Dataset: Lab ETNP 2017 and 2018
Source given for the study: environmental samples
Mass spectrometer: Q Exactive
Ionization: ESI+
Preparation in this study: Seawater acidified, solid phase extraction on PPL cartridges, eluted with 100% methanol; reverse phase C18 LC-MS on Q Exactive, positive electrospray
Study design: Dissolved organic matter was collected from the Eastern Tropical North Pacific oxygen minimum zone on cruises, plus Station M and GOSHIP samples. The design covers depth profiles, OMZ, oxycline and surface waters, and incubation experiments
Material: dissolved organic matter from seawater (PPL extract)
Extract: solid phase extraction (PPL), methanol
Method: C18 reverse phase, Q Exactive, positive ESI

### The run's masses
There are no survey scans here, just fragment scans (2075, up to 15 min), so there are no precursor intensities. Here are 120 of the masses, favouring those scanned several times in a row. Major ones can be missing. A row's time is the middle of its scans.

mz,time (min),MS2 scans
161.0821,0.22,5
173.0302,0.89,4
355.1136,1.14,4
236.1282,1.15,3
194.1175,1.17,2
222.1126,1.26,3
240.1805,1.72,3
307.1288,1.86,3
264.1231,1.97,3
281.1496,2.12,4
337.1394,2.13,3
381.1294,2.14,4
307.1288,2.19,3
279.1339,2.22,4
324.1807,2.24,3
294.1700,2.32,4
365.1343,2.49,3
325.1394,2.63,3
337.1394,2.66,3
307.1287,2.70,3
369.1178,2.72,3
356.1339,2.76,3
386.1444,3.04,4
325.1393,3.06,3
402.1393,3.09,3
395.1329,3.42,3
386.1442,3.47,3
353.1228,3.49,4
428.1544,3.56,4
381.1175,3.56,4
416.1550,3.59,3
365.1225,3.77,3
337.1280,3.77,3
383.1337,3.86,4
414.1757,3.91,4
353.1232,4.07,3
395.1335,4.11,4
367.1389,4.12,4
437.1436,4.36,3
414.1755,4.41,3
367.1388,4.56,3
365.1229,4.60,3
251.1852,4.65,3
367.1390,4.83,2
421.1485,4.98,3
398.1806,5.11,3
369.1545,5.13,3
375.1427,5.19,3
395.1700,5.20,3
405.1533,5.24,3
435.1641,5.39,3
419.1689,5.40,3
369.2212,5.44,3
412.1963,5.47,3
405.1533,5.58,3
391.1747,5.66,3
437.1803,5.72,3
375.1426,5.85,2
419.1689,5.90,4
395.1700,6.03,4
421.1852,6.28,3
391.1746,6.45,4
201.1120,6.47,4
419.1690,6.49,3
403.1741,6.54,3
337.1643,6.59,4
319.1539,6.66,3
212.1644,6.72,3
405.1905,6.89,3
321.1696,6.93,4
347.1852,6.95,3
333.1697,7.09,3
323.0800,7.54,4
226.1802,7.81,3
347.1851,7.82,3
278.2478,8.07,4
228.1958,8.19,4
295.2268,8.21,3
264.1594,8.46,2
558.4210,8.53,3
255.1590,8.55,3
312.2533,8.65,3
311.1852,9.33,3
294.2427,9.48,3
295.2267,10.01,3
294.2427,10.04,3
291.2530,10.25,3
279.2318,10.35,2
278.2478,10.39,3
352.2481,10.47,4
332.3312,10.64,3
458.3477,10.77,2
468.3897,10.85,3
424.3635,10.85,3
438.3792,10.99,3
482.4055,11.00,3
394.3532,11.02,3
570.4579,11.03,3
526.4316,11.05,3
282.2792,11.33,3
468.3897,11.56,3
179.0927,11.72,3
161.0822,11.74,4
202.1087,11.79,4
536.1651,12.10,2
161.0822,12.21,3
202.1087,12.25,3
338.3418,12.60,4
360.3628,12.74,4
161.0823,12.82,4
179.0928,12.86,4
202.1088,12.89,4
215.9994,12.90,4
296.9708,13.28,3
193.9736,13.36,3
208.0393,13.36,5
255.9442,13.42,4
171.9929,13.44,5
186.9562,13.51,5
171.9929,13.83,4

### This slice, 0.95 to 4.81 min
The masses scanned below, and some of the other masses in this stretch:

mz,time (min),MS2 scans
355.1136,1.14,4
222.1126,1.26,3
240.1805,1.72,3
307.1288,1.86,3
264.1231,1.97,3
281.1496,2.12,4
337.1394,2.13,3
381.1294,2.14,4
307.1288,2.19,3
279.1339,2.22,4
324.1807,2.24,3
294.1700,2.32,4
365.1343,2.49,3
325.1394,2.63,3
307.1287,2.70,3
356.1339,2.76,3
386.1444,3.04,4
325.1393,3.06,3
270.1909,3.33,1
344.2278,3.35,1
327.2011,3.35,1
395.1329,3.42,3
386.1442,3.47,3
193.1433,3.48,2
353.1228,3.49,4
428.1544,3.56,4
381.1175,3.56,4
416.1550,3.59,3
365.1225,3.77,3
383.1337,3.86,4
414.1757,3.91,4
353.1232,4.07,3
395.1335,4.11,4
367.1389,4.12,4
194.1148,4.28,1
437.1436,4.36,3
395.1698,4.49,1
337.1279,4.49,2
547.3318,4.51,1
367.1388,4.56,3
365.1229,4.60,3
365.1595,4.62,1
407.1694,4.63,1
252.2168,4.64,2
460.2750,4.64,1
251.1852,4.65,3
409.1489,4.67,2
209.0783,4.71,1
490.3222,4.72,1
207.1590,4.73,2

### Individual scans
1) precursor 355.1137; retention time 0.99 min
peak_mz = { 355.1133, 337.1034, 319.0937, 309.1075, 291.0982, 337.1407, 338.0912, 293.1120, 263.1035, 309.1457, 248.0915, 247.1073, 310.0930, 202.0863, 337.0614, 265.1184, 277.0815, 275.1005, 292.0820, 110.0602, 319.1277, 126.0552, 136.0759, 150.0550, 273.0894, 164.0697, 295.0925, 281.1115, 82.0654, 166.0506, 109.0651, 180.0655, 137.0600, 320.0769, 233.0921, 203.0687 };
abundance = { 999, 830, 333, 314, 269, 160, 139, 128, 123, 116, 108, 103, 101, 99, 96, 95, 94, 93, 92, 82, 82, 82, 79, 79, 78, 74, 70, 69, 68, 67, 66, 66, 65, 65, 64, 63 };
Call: Likely formula C15H18N2O8 ([M+H]+, ion C15H19N2O8+).
Annotated peaks: 82.0654 = C5H8N+; 109.0651 = C7H9O+; 110.0602 = C6H8NO+; 126.0552 = C6H8NO2+; 136.0759 = C8H10NO+; 137.0600 = C8H9O2+; 150.0550 = C8H8NO2+; 164.0697 = C9H10NO2+; 166.0506 = C8H8NO3+; 180.0655 = C9H10NO3+; 202.0863 = C12H12NO2+; 233.0921 = C12H13N2O3+; 247.1073 = C13H15N2O3+; 248.0915 = C13H14NO4+; 263.1035 = C13H15N2O4+ (C2H4O4 lost); 265.1184 = C13H17N2O4+ (C2H2O4 lost); 275.1005 = C11H17NO7+•; 277.0815 = C13H13N2O5+ (C2H6O3 lost); 291.0982 = C14H15N2O5+ (CH2O2 + H2O lost); 292.0820 = C14H14NO6+ (CH5NO2 lost); 295.0925 = C13H15N2O6+ (C2H4O2 lost); 309.1075 = C14H17N2O6+ (CH2O2 lost); 310.0930 = C14H16NO7+ (CH3NO lost); 319.0937 = C15H15N2O6+ (2 H2O lost); 320.0769 = C15H14NO7+ (H2O + NH3 lost); 337.1034 = C15H17N2O7+ (H2O lost); 355.1133 = C15H19N2O8+ precursor

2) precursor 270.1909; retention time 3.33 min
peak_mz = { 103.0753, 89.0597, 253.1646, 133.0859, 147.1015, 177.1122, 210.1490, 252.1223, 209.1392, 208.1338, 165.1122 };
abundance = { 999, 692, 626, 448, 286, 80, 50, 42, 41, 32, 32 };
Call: 2,5,8,11,14-Pentaoxahexadecan-16-ol, COCCOCCOCCOCCOCCO; C11H24O6, [M+NH4]+. No standard was run. Likely class: Organooxygen compounds.
Candidates for C11H24O6 [M+NH4]+, with the chance of each: 2,5,8,11,14-Pentaoxahexadecan-16-ol, COCCOCCOCCOCCOCCO, p=95%; something else, p=5%
Annotated peaks: 89.0597 = C4H9O2+; 103.0753 = C5H11O2+ (piece *CCOCCOC); 133.0859 = C6H13O3+; 147.1015 = C7H15O3+ (piece *CCOCCOCCOC); 177.1122 = C8H17O4+; 209.1392 = C9H21O5+ (C2H7NO lost); 253.1646 = C11H25O6+ (NH3 lost)

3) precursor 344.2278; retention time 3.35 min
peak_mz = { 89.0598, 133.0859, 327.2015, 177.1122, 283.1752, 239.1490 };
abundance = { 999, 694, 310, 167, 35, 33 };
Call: heptaethylene glycol, OCCOCCOCCOCCOCCOCCOCCO; C14H30O8, [M+NH4]+. No standard was run.
Candidates for C14H30O8 [M+NH4]+, with the chance of each: heptaethylene glycol, OCCOCCOCCOCCOCCOCCOCCO, p=96%; something else, p=4%
Annotated peaks: 89.0598 = C4H9O2+ (piece *CCOCCO); 133.0859 = C6H13O3+ (piece *CCOCCOCCO); 177.1122 = C8H17O4+ (piece *CCOCCOCCOCCO); 327.2015 = C14H31O8+ (NH3 lost)

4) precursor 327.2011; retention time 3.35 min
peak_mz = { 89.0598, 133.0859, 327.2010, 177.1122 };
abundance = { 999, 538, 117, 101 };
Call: Elutes with scan 3, and together they fit one molecule, C14H30O8, as [M+NH4]+ there and [M+H]+ here. That would make the ion C14H31O8+.
Annotated peaks: 89.0598 = C4H9O2+; 133.0859 = C6H13O3+; 177.1122 = C8H17O4+; 327.2010 = C14H31O8+ precursor

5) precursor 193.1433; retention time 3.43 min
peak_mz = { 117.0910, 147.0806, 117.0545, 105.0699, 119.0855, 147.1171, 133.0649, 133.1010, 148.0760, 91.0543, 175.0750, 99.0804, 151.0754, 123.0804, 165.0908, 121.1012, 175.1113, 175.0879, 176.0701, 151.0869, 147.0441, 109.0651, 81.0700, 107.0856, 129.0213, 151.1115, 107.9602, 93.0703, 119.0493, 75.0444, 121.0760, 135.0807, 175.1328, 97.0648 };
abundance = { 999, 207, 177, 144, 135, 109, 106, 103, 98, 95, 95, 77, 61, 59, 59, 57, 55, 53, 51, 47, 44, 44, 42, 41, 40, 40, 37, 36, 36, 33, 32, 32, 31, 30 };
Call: Likely formula C9H20O4 ([M+H]+, ion C9H21O4+).
Annotated peaks: 81.0700 = C6H9+; 91.0543 = C7H7+; 99.0804 = C6H11O+; 105.0699 = C8H9+; 107.0856 = C8H11+; 109.0651 = C7H9O+; 117.0910 = C6H13O2+ (C3H8O2 lost); 121.1012 = C9H13+; 123.0804 = C8H11O+

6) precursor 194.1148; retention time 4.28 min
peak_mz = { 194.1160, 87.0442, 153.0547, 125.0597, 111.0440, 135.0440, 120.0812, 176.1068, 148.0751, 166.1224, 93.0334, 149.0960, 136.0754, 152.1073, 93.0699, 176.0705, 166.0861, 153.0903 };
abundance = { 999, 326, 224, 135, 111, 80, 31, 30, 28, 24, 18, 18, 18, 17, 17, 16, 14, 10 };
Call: Ion formula C9H17NNaO2+; adduct and structure open. Another ion of the same compound would help confirm this.
Annotated peaks: 87.0442 = C4H7O2+; 93.0334 = C6H5O+; 93.0699 = C7H9+; 111.0440 = C6H7O2+; 120.0812 = C8H10N+; 125.0597 = C7H9O2+; 152.1073 = C9H14NO+; 194.1160 = C9H17NNaO2+ precursor

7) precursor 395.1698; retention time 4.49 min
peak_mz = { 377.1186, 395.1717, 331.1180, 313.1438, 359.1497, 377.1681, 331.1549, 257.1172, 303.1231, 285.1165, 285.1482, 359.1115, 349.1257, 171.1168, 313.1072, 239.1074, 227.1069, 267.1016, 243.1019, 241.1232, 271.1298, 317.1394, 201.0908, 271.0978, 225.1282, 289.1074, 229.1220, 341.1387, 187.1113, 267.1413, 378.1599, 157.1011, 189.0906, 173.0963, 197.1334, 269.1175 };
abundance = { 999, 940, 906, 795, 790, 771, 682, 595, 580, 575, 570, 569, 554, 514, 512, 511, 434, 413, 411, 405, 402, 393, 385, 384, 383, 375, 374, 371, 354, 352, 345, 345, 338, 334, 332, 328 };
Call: Likely formula C20H26O8 ([M+H]+, ion C20H27O8+).
Annotated peaks: 157.1011 = C12H13+; 171.1168 = C13H15+; 173.0963 = C12H13O+; 187.1113 = C13H15O+; 189.0906 = C12H13O2+; 197.1334 = C15H17+; 201.0908 = C13H13O2+; 225.1282 = C16H17O+; 227.1069 = C15H15O2+; 229.1220 = C15H17O2+; 241.1232 = C16H17O2+; 243.1019 = C15H15O3+; 257.1172 = C16H17O3+; 267.1016 = C17H15O3+; 269.1175 = C17H17O3+; 285.1482 = C18H21O3+; 289.1074 = C16H17O5+; 303.1231 = C17H19O5+ (C3H8O3 lost); 313.1072 = C18H17O5+; 313.1438 = C19H21O4+; 317.1394 = C18H21O5+ (C2H6O3 lost); 331.1180 = C18H19O6+; 331.1549 = C19H23O5+ (CH2O2 + H2O lost); 341.1387 = C20H21O5+ (3 H2O lost); 359.1497 = C20H23O6+ (2 H2O lost); 395.1717 = C20H27O8+ precursor

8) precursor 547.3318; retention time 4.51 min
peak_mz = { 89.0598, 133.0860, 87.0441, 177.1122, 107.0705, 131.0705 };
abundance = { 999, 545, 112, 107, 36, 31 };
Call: [M+H]+ of C24H50O13, probably dodecaethylene glycol, OCCOCCOCCOCCOCCOCCOCCOCCOCCOCCOCCOCCO.
Candidates for C24H50O13 [M+H]+, with the chance of each: dodecaethylene glycol, OCCOCCOCCOCCOCCOCCOCCOCCOCCOCCOCCOCCO, p=84%; something else, p=16%
Annotated peaks: 87.0441 = C4H7O2+; 89.0598 = C4H9O2+ (piece *CCOCCO); 133.0860 = C6H13O3+ (piece *CCOCCOCCO); 177.1122 = C8H17O4+ (piece *CCOCCOCCOCCO)

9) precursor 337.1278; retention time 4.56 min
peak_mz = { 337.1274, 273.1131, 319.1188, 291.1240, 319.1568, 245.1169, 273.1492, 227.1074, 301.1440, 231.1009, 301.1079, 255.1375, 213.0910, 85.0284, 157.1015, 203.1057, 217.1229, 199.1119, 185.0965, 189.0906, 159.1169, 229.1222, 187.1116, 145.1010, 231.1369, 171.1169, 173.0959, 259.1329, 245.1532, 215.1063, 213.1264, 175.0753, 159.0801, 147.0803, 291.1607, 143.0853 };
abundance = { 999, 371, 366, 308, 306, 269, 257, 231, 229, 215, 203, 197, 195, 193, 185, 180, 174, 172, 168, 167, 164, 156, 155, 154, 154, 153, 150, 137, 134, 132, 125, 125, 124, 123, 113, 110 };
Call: Tentative composition C17H21O7+.
Annotated peaks: 85.0284 = C4H5O2+; 143.0853 = C11H11+; 145.1010 = C11H13+; 147.0803 = C10H11O+; 157.1015 = C12H13+; 159.0801 = C11H11O+; 159.1169 = C12H15+; 171.1169 = C13H15+; 173.0959 = C12H13O+; 175.0753 = C11H11O2+; 185.0965 = C13H13O+; 187.1116 = C13H15O+; 189.0906 = C12H13O2+; 199.1119 = C14H15O+; 213.0910 = C14H13O2+; 215.1063 = C14H15O2+; 217.1229 = C14H17O2+; 227.1074 = C15H15O2+; 229.1222 = C15H17O2+; 231.1009 = C14H15O3+; 245.1169 = C15H17O3+ (C2H4O4 lost); 259.1329 = C16H19O3+ (CH2O4 lost); 273.1131 = C16H17O4+ (CH2O2 + H2O lost); 301.1079 = C17H17O5+ (2 H2O lost); 319.1188 = C17H19O6+ (H2O lost); 337.1274 = C17H21O7+ precursor

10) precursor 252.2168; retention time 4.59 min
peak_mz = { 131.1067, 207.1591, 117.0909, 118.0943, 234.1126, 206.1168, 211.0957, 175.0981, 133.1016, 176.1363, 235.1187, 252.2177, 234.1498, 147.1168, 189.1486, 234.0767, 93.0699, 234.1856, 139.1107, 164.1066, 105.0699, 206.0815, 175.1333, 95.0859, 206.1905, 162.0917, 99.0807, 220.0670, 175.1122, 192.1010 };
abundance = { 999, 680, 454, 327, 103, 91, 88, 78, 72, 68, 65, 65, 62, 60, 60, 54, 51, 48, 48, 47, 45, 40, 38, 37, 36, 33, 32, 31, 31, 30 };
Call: Tentative composition C12H30NO4+.
Annotated peaks: 93.0699 = C7H9+; 105.0699 = C8H9+; 117.0909 = C6H13O2+; 131.1067 = C7H15O2+; 133.1016 = C10H13+; 189.1486 = C10H21O3+; 207.1591 = C10H23O4+ (C2H7N lost); 252.2177 = C12H30NO4+ precursor

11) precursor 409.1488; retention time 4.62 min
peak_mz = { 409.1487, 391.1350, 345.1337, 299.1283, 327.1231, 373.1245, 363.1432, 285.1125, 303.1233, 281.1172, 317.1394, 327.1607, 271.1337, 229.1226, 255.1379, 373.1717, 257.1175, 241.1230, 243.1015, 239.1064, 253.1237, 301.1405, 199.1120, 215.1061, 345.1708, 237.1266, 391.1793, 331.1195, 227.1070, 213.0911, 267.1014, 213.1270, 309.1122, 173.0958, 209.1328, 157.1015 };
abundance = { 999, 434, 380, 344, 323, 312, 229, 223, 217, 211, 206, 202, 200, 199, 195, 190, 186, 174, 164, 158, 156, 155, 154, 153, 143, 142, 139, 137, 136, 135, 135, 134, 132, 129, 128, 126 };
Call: Ion formula C20H25O9+; adduct and structure open.
Annotated peaks: 157.1015 = C12H13+; 173.0958 = C12H13O+; 199.1120 = C14H15O+; 209.1328 = C16H17+; 213.0911 = C14H13O2+; 213.1270 = C15H17O+; 215.1061 = C14H15O2+; 227.1070 = C15H15O2+; 229.1226 = C15H17O2+; 237.1266 = C17H17O+; 239.1064 = C16H15O2+; 241.1230 = C16H17O2+; 243.1015 = C15H15O3+; 255.1379 = C17H19O2+; 257.1175 = C16H17O3+; 267.1014 = C17H15O3+; 271.1337 = C17H19O3+; 281.1172 = C18H17O3+; 285.1125 = C17H17O4+; 299.1283 = C18H19O4+; 303.1233 = C17H19O5+; 309.1122 = C19H17O4+; 317.1394 = C18H21O5+ (C2H4O4 lost); 327.1231 = C19H19O5+; 345.1337 = C19H21O6+ (CH2O2 + H2O lost); 363.1432 = C19H23O7+ (CH2O2 lost); 409.1487 = C20H25O9+ precursor

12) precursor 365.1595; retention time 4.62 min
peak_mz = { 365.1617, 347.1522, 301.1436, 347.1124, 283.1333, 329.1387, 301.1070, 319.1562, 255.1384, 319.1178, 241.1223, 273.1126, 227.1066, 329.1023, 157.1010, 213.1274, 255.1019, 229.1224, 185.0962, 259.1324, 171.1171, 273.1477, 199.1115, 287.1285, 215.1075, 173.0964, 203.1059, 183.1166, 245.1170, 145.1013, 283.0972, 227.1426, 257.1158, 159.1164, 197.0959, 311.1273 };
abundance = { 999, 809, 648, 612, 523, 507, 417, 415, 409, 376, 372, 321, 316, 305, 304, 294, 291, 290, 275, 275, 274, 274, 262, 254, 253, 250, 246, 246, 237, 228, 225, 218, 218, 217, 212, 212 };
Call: Likely formula C19H24O7 ([M+H]+, ion C19H25O7+).
Annotated peaks: 145.1013 = C11H13+; 157.1010 = C12H13+; 159.1164 = C12H15+; 171.1171 = C13H15+; 173.0964 = C12H13O+; 183.1166 = C14H15+; 185.0962 = C13H13O+; 197.0959 = C14H13O+; 199.1115 = C14H15O+; 203.1059 = C13H15O2+; 213.1274 = C15H17O+; 215.1075 = C14H15O2+; 227.1066 = C15H15O2+; 227.1426 = C16H19O+; 229.1224 = C15H17O2+; 241.1223 = C16H17O2+; 245.1170 = C15H17O3+; 255.1019 = C16H15O3+; 255.1384 = C17H19O2+; 259.1324 = C16H19O3+; 273.1126 = C16H17O4+ (C3H8O3 lost); 273.1477 = C17H21O3+ (C2H4O4 lost); 283.0972 = C17H15O4+; 283.1333 = C18H19O3+; 287.1285 = C17H19O4+ (C2H6O3 lost); 301.1070 = C17H17O5+; 301.1436 = C18H21O4+ (CH2O2 + H2O lost); 311.1273 = C19H19O4+ (3 H2O lost); 319.1178 = C17H19O6+ (C2H6O lost); 329.1387 = C19H21O5+ (2 H2O lost); 365.1617 = C19H25O7+ precursor

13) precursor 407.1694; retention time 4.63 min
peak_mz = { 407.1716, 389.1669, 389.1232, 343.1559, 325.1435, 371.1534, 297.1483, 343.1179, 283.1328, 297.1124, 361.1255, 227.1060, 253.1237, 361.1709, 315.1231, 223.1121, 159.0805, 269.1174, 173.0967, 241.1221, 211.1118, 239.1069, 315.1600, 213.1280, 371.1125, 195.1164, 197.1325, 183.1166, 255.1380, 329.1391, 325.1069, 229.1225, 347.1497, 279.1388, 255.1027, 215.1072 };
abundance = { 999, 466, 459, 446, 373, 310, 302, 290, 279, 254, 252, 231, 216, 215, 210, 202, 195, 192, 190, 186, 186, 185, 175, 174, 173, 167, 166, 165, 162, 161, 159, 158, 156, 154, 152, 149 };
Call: Likely formula C21H26O8 ([M+H]+, ion C21H27O8+).
Annotated peaks: 159.0805 = C11H11O+; 173.0967 = C12H13O+; 183.1166 = C14H15+; 195.1164 = C15H15+; 197.1325 = C15H17+; 211.1118 = C15H15O+; 213.1280 = C15H17O+; 215.1072 = C14H15O2+; 223.1121 = C16H15O+; 227.1060 = C15H15O2+; 229.1225 = C15H17O2+; 239.1069 = C16H15O2+; 241.1221 = C16H17O2+; 255.1380 = C17H19O2+; 269.1174 = C17H17O3+; 279.1388 = C19H19O2+; 283.1328 = C18H19O3+; 297.1124 = C18H17O4+; 297.1483 = C19H21O3+; 315.1231 = C18H19O5+ (C3H8O3 lost); 315.1600 = C19H23O4+ (C2H4O4 lost); 325.1069 = C19H17O5+; 325.1435 = C20H21O4+; 329.1391 = C19H21O5+ (C2H6O3 lost); 343.1179 = C19H19O6+; 347.1497 = C19H23O6+ (C2H4O2 lost); 407.1716 = C21H27O8+ precursor

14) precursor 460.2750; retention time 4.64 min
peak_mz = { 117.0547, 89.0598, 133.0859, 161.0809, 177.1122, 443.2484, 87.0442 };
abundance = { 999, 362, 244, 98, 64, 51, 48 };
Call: [M+NH4]+ of C19H38O11, probably COC(=O)COCCOCCOCCOCCOCCOCCOCCOCCO.
Candidates for C19H38O11 [M+NH4]+, with the chance of each: COC(=O)COCCOCCOCCOCCOCCOCCOCCOCCO, p=74%; O=C(O)CCOCCOCCOCCOCCOCCOCCOCCOCCO, p=5%; something else, p=21%
Annotated peaks: 87.0442 = C4H7O2+; 89.0598 = C4H9O2+ (piece *CCOCCO); 117.0547 = C5H9O3+; 133.0859 = C6H13O3+ (piece *CCOCCOCCO); 161.0809 = C7H13O4+; 177.1122 = C8H17O4+ (piece *CCOCCOCCOCCO); 443.2484 = C19H39O11+ (NH3 lost)

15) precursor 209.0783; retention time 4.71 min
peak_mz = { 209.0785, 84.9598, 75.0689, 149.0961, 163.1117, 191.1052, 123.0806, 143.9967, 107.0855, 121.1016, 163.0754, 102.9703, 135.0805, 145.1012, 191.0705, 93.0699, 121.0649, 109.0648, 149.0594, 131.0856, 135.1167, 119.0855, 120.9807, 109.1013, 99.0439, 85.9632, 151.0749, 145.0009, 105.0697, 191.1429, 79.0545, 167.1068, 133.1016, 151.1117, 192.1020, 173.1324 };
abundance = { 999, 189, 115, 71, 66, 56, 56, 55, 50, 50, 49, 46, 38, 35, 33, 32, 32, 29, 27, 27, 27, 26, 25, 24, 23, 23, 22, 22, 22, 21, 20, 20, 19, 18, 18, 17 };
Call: Ion formula C9H14NaO4+; adduct and structure open. Another ion of the same compound would help confirm this.

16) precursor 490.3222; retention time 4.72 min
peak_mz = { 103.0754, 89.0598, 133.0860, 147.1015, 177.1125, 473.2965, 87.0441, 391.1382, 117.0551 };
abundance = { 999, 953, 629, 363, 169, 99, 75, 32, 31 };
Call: [M+NH4]+ of C21H44O11, probably COCCOCCOCCOCCOCCOCCOCCOCCOCCOCCO.
Candidates for C21H44O11 [M+NH4]+, with the chance of each: COCCOCCOCCOCCOCCOCCOCCOCCOCCOCCO, p=75%; something else, p=25%
Annotated peaks: 87.0441 = C4H7O2+; 89.0598 = C4H9O2+; 103.0754 = C5H11O2+ (piece *CCOCCOC); 133.0860 = C6H13O3+; 147.1015 = C7H15O3+ (piece *CCOCCOCCOC); 177.1125 = C8H17O4+; 473.2965 = C21H45O11+ (NH3 lost)

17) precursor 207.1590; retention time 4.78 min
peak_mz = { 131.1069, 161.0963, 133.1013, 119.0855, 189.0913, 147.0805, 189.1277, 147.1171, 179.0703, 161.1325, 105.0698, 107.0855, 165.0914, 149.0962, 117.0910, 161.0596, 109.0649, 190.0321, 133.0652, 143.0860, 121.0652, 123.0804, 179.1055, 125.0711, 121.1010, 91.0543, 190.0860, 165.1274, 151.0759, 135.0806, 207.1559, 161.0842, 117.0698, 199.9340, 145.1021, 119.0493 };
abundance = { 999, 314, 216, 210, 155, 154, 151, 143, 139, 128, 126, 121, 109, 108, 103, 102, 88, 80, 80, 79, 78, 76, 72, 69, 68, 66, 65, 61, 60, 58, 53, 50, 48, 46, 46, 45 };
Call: Likely formula C10H22O4 ([M+H]+, ion C10H23O4+).

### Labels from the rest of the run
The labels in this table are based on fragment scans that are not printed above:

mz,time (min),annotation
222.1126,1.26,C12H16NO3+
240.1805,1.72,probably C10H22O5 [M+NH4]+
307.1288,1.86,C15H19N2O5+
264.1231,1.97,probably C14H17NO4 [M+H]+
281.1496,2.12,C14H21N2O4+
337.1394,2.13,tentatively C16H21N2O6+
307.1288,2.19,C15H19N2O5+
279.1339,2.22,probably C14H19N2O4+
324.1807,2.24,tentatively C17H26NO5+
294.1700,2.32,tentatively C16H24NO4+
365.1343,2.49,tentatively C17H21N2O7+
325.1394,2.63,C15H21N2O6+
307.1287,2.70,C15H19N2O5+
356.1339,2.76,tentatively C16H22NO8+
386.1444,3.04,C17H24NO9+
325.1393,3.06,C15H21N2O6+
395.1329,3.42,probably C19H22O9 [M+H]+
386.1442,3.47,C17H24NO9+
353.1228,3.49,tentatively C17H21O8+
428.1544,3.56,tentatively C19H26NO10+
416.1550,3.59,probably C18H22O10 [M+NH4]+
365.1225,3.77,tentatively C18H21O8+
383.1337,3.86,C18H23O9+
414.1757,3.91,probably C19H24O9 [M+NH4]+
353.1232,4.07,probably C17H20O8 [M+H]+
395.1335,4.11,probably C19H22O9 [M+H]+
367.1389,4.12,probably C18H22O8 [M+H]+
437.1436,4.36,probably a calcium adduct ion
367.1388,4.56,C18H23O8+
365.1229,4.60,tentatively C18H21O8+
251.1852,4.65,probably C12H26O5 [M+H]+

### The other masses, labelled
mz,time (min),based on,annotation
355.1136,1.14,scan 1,probably C15H18N2O8 [M+H]+
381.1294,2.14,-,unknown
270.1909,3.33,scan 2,"2,5,8,11,14-Pentaoxahexadecan-16-ol, C11H24O6 [M+NH4]+, usually a lab contaminant"
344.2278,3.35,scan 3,"heptaethylene glycol, C14H30O8 [M+NH4]+, usually a lab contaminant"
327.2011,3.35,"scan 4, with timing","probably [M+H]+ of the molecule that gives 344.2278 (heptaethylene glycol), usually a lab contaminant"
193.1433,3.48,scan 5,probably C9H20O4 [M+H]+
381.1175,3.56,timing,probably [M+H-H2O]+ of the molecule that gives 416.1550 (C18H22O10)
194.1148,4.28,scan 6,probably C9H17NNaO2+
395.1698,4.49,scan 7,probably C20H26O8 [M+H]+
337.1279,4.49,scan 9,tentatively C17H21O7+
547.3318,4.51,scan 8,"likely dodecaethylene glycol, C24H50O13 [M+H]+, usually a lab contaminant"
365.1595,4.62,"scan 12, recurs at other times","probably C19H24O7 [M+H]+ (perhaps background, or a peak's tail)"
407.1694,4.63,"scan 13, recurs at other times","probably C21H26O8 [M+H]+ (perhaps background, or a peak's tail)"
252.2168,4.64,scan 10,tentatively C12H30NO4+
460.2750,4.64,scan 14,"likely COC(=O)COCCOCCOCCOCCOCCOCCOCCOCCO, C19H38O11 [M+NH4]+, usually a lab contaminant"
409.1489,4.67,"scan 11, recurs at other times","C20H25O9+ (perhaps background, or a peak's tail)"
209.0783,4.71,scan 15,probably C9H14NaO4+
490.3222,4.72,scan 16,"likely COCCOCCOCCOCCOCCOCCOCCOCCOCCOCCO, C21H44O11 [M+NH4]+, usually a lab contaminant"
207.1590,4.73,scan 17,probably C10H22O4 [M+H]+

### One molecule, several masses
- At 3.35 min, 2 masses probably come from one molecule, heptaethylene glycol (C14H30O8), usually a lab contaminant: 344.2278 [M+NH4]+ and 327.2011 [M+H]+.
- At 3.59 min, 2 masses probably come from one molecule, C18H22O10: 416.1550 [M+NH4]+ and 381.1175 [M+H-H2O]+.